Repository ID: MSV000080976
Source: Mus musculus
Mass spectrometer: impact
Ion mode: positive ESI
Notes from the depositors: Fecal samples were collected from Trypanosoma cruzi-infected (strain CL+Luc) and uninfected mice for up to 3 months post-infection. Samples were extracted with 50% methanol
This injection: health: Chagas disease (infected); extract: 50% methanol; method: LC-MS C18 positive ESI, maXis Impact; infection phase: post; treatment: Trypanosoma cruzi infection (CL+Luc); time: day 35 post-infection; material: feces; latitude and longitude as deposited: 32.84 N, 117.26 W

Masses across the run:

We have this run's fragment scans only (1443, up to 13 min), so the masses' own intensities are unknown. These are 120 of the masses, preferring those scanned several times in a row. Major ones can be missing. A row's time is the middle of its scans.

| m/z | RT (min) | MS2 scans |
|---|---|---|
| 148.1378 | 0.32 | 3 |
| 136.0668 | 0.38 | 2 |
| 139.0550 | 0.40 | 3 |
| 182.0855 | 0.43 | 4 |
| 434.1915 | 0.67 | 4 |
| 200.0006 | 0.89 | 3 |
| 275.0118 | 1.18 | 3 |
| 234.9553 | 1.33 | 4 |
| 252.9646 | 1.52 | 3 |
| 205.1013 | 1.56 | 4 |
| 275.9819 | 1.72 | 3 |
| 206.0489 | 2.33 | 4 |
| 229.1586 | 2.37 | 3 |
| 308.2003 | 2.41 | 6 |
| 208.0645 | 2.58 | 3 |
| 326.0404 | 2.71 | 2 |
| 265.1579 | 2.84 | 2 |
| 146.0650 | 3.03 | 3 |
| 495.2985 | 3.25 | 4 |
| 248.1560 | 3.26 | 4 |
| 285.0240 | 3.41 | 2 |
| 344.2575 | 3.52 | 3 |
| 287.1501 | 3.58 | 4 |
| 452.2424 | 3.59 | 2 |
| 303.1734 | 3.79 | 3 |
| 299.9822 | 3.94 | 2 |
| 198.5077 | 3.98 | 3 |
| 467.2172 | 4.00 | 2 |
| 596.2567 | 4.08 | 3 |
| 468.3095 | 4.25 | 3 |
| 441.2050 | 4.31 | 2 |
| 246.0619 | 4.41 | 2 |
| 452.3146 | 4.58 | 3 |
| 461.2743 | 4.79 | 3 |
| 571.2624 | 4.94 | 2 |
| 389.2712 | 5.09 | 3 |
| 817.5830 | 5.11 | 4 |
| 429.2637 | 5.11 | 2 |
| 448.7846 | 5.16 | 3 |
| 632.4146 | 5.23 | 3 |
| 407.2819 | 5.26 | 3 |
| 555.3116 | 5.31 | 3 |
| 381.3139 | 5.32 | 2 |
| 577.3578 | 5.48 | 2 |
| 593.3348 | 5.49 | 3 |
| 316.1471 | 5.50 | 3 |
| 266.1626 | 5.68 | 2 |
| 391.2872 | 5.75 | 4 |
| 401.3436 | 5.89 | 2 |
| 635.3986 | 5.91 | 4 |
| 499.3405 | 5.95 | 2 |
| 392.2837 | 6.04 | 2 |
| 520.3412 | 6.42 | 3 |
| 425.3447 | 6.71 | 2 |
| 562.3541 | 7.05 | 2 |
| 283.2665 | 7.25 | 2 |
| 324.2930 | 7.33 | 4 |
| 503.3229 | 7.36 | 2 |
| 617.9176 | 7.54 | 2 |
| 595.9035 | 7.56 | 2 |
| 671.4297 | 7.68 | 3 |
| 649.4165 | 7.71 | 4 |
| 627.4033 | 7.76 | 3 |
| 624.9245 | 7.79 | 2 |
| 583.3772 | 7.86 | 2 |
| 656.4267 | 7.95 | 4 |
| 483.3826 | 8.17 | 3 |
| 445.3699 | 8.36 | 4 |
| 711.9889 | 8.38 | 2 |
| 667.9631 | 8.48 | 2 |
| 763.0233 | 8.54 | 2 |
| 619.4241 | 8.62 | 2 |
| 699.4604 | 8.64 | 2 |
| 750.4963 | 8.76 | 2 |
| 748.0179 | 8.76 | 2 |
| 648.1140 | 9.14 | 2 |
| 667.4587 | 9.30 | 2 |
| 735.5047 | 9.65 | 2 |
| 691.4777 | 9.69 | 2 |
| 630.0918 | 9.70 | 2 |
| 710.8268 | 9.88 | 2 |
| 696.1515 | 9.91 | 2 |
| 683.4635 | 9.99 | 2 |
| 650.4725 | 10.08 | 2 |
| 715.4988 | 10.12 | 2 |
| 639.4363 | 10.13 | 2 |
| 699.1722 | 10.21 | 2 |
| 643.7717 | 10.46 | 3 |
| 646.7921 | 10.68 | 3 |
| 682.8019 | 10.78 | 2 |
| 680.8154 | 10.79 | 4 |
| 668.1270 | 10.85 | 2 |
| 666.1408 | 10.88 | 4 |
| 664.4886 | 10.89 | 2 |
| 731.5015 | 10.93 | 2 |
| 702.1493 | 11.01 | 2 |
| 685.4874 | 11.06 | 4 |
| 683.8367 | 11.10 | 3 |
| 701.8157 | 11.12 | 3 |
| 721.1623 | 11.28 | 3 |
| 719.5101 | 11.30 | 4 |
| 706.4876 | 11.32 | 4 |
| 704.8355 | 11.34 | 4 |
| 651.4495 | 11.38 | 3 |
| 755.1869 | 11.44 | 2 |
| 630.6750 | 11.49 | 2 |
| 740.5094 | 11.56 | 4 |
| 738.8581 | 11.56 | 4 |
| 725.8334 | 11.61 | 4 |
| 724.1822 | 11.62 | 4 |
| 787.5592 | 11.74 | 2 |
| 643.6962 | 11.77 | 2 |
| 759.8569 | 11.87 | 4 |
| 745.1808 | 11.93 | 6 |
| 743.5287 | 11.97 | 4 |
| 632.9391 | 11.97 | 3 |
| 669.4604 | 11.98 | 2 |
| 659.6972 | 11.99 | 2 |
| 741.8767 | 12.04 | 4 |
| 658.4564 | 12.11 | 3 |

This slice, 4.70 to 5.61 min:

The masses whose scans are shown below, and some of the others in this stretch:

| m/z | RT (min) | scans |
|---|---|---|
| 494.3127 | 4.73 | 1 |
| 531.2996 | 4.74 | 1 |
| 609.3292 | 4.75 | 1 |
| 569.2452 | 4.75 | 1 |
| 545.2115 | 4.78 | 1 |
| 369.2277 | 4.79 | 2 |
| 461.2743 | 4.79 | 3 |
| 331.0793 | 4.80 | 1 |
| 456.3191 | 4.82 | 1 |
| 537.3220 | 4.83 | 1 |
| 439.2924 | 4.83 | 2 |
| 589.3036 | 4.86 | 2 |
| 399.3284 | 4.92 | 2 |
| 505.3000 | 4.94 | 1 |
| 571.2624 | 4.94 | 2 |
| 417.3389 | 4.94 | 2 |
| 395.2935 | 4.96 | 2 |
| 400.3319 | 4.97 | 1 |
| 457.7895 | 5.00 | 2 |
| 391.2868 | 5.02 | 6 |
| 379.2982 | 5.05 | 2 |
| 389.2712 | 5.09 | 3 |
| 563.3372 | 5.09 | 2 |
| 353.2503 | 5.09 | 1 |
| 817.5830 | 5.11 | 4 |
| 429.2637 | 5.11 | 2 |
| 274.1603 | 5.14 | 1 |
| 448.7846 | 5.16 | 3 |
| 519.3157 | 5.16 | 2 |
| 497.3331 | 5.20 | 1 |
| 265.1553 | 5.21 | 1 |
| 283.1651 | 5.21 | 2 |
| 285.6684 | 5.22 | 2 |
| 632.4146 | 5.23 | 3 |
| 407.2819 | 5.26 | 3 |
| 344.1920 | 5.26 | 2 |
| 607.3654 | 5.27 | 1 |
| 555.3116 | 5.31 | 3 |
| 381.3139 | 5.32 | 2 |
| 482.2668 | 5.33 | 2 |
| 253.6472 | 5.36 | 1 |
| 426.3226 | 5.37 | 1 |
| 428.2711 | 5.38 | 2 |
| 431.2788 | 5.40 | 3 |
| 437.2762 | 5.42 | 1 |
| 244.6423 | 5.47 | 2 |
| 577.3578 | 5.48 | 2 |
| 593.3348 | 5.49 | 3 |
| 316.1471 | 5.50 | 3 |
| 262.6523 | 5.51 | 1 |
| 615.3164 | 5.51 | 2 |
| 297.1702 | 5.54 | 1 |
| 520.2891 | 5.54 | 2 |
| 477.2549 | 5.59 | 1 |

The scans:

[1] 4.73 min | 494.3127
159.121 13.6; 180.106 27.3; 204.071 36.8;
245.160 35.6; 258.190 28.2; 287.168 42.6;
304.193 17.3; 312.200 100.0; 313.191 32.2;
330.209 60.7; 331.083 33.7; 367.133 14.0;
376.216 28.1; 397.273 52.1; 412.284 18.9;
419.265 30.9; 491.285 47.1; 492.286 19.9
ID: Tentative composition C27H44NO7+. The call may need more than this one scan.

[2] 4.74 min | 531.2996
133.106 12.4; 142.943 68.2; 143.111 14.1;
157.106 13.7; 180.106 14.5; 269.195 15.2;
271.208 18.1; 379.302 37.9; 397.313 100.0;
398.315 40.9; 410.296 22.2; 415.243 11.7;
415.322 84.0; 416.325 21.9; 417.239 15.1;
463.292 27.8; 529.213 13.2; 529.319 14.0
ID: Tentative composition C27H47O8S+.

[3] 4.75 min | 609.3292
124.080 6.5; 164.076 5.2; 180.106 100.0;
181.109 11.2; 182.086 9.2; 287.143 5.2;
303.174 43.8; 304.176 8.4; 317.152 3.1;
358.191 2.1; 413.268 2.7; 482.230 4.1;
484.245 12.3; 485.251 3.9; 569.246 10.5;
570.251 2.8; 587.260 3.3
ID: Ion C33H45N4O7+, likely [M+H]+ of C33H44N4O7; structure open.

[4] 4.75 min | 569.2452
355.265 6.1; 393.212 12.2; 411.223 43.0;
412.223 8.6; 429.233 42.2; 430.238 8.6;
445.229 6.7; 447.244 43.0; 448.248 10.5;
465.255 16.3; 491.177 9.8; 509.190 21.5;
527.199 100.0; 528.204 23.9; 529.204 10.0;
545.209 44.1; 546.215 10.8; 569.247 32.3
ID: Mass differences fit C3H6 to 527.199, C6H8O6 to 393.212. No formula scored well. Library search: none.

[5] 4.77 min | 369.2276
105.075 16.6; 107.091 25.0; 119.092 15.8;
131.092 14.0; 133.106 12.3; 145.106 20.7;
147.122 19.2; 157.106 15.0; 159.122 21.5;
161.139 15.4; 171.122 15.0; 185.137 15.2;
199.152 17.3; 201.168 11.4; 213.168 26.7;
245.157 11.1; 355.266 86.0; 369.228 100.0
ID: Ion formula C18H34NaO6+; adduct and structure open. Another ion of the same compound would help confirm this. Some main peaks are unassigned, so the spectrum may be mixed.

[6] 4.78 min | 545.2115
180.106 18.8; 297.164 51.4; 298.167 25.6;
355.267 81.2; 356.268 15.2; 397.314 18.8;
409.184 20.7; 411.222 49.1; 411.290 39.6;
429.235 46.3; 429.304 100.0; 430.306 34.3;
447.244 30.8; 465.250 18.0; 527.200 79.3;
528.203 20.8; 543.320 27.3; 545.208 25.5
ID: Mass differences fit H2O to 527.200. No formula scored well. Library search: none.

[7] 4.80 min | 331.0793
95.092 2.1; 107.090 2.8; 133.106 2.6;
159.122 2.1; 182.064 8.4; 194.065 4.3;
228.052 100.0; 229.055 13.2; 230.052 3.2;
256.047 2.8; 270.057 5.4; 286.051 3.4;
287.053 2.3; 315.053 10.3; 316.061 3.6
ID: Formula candidates: C13H19N2O4S2+ 0.08. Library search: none.

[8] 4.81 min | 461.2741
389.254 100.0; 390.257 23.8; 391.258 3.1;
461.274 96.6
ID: Ion C21H42NaO9+, likely [M+Na]+ of C21H42O9; structure open. Confidence 0.78.
Structure candidates for C21H42O9 [M+Na]+, most likely first: CC(O)COC(C)COC(C)COC(C)COC(C)COC(C)COCCC(=O)O: 24%; CC(O)COC(C)COC(C)COC(C)COC(C)COC(C)COC(C)C(=O)O (in silico): 11%; none of these: 65%

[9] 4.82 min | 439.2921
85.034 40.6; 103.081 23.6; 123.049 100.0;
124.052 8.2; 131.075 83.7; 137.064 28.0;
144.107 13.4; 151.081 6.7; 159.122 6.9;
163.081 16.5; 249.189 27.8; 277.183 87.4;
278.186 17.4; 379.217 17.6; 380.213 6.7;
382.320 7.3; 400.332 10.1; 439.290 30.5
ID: Appears at about the same time as scan 8, and together they fit one molecule, C21H42O9, as [M+Na]+ there and [M+H]+ here. That would make the ion C21H43O9+.

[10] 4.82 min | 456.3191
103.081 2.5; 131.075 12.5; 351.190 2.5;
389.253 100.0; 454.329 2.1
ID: Comes out with scan 8, and the two masses fit one molecule, C21H42O9, as [M+Na]+ there and [M+NH4]+ here. That would make the ion C21H46NO9+.

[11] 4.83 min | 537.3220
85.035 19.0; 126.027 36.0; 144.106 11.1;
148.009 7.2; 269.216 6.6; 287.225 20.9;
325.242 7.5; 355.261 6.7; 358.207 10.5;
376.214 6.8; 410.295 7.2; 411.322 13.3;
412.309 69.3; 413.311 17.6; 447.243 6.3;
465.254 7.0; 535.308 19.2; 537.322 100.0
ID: Ion C25H49N2O8S+, likely [M+H]+ of C25H48N2O8S; structure open. Confidence 0.89.
Fragment ions: 287.225 C16H31O4+; 355.261 C19H35N2O4+ loss of C6H14O4S; 358.207 C18H32NO4S+ loss of C7H17NO4; 376.214 C18H34NO5S+ loss of C7H15NO3; 411.322 C23H43N2O4+ loss of C2H6O4S; 412.309 C23H42NO5+ loss of C2H7NO3S; 447.243 C22H39O7S+ loss of C3H10N2O; 465.254 C22H41O8S+ loss of C3H8N2; 537.322 C25H49N2O8S+ precursor
Structure candidates for C25H48N2O8S [M+H]+, most likely first: C[N+](C)(C)CC(CC(=O)[O-])OC(=O)CCCCCCCCCCCCCCC(=O)NCCS(=O)(=O)O (in silico): 22%; none of these: 78%

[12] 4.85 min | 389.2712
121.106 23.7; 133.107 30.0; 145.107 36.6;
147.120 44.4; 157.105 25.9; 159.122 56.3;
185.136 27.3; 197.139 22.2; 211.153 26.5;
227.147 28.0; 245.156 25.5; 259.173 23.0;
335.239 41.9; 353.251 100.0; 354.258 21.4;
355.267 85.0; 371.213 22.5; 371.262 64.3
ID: Ion formula C24H37O4+; adduct and structure open. This scan alone may not settle the call. Some main peaks are unassigned, so the spectrum may be mixed.

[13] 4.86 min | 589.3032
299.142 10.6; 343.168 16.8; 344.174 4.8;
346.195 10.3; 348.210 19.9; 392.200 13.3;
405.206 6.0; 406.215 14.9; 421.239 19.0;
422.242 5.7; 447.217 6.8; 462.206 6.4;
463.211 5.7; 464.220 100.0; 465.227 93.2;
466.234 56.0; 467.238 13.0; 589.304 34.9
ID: Ion C33H41N4O6+, likely [M+H]+ of C33H40N4O6; structure open. Confidence 0.87.
Fragment ions: 346.195 C22H24N3O+; 348.210 C22H26N3O+; 447.217 C28H31O5+ loss of C5H10N4O; 463.211 C28H31O6+ loss of C5H10N4; 464.220 C26H30N3O5+ loss of C7H11NO; 465.227 C28H33O6+ loss of C5H8N4; 466.234 C26H32N3O5+ loss of C7H9NO; 589.304 C33H41N4O6+ precursor
Structure candidates for C33H40N4O6 [M+H]+, most likely first: CC=C1C(=CC2=NC(=Cc3[nH]c(CC4NC(=O)C(CC)=C4C)c(C)c3CCC(=O)O)C(CCC(=O)O)=C2C)NC(=O)C1C (in silico): 13%; none of these: 87%

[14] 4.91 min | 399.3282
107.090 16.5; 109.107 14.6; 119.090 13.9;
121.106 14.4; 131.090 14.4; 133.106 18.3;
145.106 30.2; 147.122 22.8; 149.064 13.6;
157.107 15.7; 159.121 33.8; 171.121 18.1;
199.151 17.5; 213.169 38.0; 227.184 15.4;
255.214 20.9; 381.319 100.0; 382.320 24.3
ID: Ion formula C27H43O2+; adduct and structure open. This scan alone may not settle the call. Some main peaks are unassigned, so the spectrum may be mixed.

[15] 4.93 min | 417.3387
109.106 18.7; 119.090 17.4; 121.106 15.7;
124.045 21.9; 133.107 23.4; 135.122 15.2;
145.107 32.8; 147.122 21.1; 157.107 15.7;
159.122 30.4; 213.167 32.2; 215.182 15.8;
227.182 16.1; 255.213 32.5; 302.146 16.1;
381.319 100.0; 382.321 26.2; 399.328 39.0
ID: [M+H-2H2O]+ of C27H48O5; probably 5beta-Bufol, CC(CCCC(C)(O)CO)C1CCC2C3C(O)CC4CC(O)CCC4(C)C3CC(O)C12C or a near isomer. Some main peaks are unassigned, so the spectrum may be mixed.

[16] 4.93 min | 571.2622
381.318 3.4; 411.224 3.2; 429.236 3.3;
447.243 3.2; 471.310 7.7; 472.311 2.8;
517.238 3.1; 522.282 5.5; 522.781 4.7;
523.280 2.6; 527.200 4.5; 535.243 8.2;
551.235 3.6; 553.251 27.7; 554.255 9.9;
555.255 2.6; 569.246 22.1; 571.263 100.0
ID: Mass differences fit H2O to 553.251, 2 H2O to 535.243. No formula scored well. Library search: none.

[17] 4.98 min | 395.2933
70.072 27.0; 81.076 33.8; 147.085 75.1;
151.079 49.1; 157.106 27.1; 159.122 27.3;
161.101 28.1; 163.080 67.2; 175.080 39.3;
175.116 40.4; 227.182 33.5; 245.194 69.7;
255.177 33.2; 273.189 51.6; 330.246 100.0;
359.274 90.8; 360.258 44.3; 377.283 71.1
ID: Ion formula C22H39N2O4+; adduct and structure open. This scan alone may not settle the call. Some main peaks are unassigned, so the spectrum may be mixed.

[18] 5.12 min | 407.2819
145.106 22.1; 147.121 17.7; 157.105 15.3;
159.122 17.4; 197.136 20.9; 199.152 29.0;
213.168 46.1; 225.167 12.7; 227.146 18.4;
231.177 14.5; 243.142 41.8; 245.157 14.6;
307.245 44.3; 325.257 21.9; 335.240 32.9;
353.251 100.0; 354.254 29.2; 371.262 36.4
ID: Ion formula C24H39O5+; adduct and structure open. This scan alone may not settle the call.

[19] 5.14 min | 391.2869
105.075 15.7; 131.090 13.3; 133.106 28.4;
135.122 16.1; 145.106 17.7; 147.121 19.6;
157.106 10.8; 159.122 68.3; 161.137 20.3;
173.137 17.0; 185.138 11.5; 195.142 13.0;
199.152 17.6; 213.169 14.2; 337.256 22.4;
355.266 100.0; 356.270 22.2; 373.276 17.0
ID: Ion formula C24H39O4+; adduct and structure open. This scan alone may not settle the call. Some main peaks are unassigned, so the spectrum may be mixed.

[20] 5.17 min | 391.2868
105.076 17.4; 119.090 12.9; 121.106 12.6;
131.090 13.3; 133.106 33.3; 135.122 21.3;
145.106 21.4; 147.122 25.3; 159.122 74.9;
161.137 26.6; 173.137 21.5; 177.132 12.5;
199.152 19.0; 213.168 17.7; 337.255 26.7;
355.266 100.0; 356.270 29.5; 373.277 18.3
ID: Ion formula C24H39O4+; adduct and structure open. This scan alone may not settle the call. Some main peaks are unassigned, so the spectrum may be mixed.

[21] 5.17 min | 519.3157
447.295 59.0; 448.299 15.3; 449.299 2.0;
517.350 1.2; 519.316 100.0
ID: Ion C24H48NaO10+, likely [M+Na]+ of C24H48O10; structure open. Confidence 0.85.
Structure candidates for C24H48O10 [M+Na]+, most likely first: CC(O)COC(C)COC(C)COC(C)COC(C)COC(C)COC(C)COCCC(=O)O: 22%; CC(O)COC(C)COC(C)COC(C)COC(C)COC(C)COC(C)COC(C)C(=O)O (in silico): 4%; CCCCCCCOCCOCCOCCOCCOCCOCCOCCOCCC(=O)O: 3%; CC(CO)OCC(C)OCC(C)OCC(C)OCC(C)OCC(C)OCC(C)OCCC(=O)O (in silico): 3%; none of these: 68%

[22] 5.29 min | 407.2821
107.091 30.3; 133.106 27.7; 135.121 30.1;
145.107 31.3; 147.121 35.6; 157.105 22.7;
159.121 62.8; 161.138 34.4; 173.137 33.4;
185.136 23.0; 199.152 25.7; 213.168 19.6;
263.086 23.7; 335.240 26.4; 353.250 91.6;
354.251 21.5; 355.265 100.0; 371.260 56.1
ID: Ion formula C24H39O5+; adduct and structure open. This scan alone may not settle the call. Some main peaks are unassigned, so the spectrum may be mixed.

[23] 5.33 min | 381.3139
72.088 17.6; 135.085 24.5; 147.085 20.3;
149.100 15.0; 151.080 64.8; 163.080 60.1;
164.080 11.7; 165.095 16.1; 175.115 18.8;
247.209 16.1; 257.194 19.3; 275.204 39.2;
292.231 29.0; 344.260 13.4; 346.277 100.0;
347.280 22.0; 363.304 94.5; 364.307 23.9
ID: Tentative composition C22H41N2O3+. This scan alone may not settle the call. Some main peaks are unassigned, so the spectrum may be mixed.

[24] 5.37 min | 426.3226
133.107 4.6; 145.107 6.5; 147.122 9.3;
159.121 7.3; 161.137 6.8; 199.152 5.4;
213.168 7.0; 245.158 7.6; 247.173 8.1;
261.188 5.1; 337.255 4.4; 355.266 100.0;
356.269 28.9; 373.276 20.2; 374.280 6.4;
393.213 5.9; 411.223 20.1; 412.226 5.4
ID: [M+NH4]+ of C24H40O5; a weak lead is cholic acid, CC(CCC(=O)O)C1CCC2C3C(O)CC4CC(O)CCC4(C)C3CC(O)C12C or something close to it. This scan alone may not settle the call. Confidence 0.64.
Fragment ions: 337.255 C24H33O+; 355.266 C24H35O2+; 373.276 C24H37O3+ loss of 2 H2O + NH3
Structure candidates for C24H40O5 [M+NH4]+, most likely first: cholic acid, CC(CCC(=O)O)C1CCC2C3C(O)CC4CC(O)CCC4(C)C3CC(O)C12C: 9%; 1,3,12-Trihydroxycholan-24-oic acid, CC(CCC(=O)O)C1CCC2C3CCC4CC(O)CC(O)C4(C)C3CC(O)C12C: 5%; CC(CCC(=O)O)C1CC(O)C2C3CCC4CC(O)CCC4(C)C3C(O)CC12C: 3%; none of these: 83%

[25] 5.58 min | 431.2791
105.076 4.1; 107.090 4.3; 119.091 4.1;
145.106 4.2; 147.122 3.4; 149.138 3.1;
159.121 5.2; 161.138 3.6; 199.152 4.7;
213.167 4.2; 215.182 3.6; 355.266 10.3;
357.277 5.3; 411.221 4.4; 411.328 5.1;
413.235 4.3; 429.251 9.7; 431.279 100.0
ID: This mass peaks at the same time as that of scan 24, and together they fit one molecule, C24H40O5, as [M+NH4]+ there and [M+Na]+ here. So this ion is probably C24H40NaO5+.

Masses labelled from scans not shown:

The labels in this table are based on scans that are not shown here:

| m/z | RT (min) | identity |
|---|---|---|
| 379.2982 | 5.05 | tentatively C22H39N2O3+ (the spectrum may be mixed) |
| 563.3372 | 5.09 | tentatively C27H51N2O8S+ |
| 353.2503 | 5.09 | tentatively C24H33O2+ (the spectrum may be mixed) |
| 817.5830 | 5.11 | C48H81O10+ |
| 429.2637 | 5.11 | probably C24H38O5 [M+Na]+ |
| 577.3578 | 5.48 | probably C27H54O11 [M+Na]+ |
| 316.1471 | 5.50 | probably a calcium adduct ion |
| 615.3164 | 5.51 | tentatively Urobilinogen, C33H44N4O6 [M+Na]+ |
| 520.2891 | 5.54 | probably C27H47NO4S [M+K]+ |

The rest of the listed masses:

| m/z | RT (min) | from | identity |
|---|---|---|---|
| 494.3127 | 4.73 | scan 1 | tentatively C27H44NO7+ |
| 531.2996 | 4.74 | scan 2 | tentatively C27H47O8S+ |
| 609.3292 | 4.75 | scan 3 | probably C33H44N4O7 [M+H]+ |
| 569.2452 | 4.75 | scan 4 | unknown |
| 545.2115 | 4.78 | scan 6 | unknown |
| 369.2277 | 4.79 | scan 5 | probably C18H34NaO6+ (the spectrum may be mixed) |
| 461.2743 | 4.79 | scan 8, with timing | probably [M+Na]+ of the molecule that gives 456.3191 (C21H42O9) |
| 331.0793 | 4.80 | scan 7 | unknown |
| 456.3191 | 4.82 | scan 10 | probably C21H42O9 [M+NH4]+ |
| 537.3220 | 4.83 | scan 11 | probably C25H48N2O8S [M+H]+ |
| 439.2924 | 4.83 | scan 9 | tentatively C21H43O9+ (the spectrum may be mixed) |
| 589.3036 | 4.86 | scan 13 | probably C33H40N4O6 [M+H]+ |
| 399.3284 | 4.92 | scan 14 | probably C27H43O2+ (the spectrum may be mixed) |
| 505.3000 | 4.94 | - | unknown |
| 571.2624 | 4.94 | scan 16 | unknown |
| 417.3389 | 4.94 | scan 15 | likely 5beta-Bufol or an isomer, C27H48O5 [M+H-2H2O]+ (the spectrum may be mixed) |
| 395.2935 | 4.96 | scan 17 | probably C22H39N2O4+ (the spectrum may be mixed) |
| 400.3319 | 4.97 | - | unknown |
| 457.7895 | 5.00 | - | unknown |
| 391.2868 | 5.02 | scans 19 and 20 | probably C24H39O4+ (the spectrum may be mixed) |
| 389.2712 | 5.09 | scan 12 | probably C24H37O4+ (the spectrum may be mixed) |
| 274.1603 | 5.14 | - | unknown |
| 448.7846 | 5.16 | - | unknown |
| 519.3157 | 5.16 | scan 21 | probably C24H48O10 [M+Na]+ |
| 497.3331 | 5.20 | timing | probably [M+H]+ of the molecule that gives 519.3157 (C24H48O10) |
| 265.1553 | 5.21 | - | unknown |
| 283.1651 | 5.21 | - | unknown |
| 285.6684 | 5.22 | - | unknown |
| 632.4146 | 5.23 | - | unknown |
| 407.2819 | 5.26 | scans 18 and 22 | probably C24H39O5+ |
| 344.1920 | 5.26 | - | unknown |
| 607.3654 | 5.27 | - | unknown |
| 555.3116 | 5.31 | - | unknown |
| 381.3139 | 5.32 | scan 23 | tentatively C22H41N2O3+ (the spectrum may be mixed) |
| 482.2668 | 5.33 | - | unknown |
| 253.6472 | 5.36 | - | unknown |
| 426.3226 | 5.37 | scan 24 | tentatively cholic acid or an isomer, C24H40O5 [M+NH4]+ |
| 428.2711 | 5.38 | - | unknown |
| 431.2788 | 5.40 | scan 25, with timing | probably [M+Na]+ of the molecule that gives 426.3226 (tentatively cholic acid or an isomer) |
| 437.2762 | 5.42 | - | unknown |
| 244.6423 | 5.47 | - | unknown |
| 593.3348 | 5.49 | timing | probably [M+H]+ of the molecule that gives 615.3164 (tentatively Urobilinogen) |
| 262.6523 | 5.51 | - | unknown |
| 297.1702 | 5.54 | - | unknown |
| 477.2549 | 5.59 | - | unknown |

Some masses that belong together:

- At 4.82 min, 2 masses probably come from one molecule, C21H42O9: 456.3191 [M+NH4]+ and 461.2743 [M+Na]+.
- At 5.16 min, 2 masses probably come from one molecule, C24H48O10: 519.3157 [M+Na]+ and 497.3331 [M+H]+.
- At 5.37 min, 2 masses probably come from one molecule, tentatively cholic acid or an isomer (C24H40O5): 426.3226 [M+NH4]+ and 431.2788 [M+Na]+.
- At 5.51 min, 2 masses probably come from one molecule, tentatively Urobilinogen (C33H44N4O6): 615.3164 [M+Na]+ and 593.3348 [M+H]+.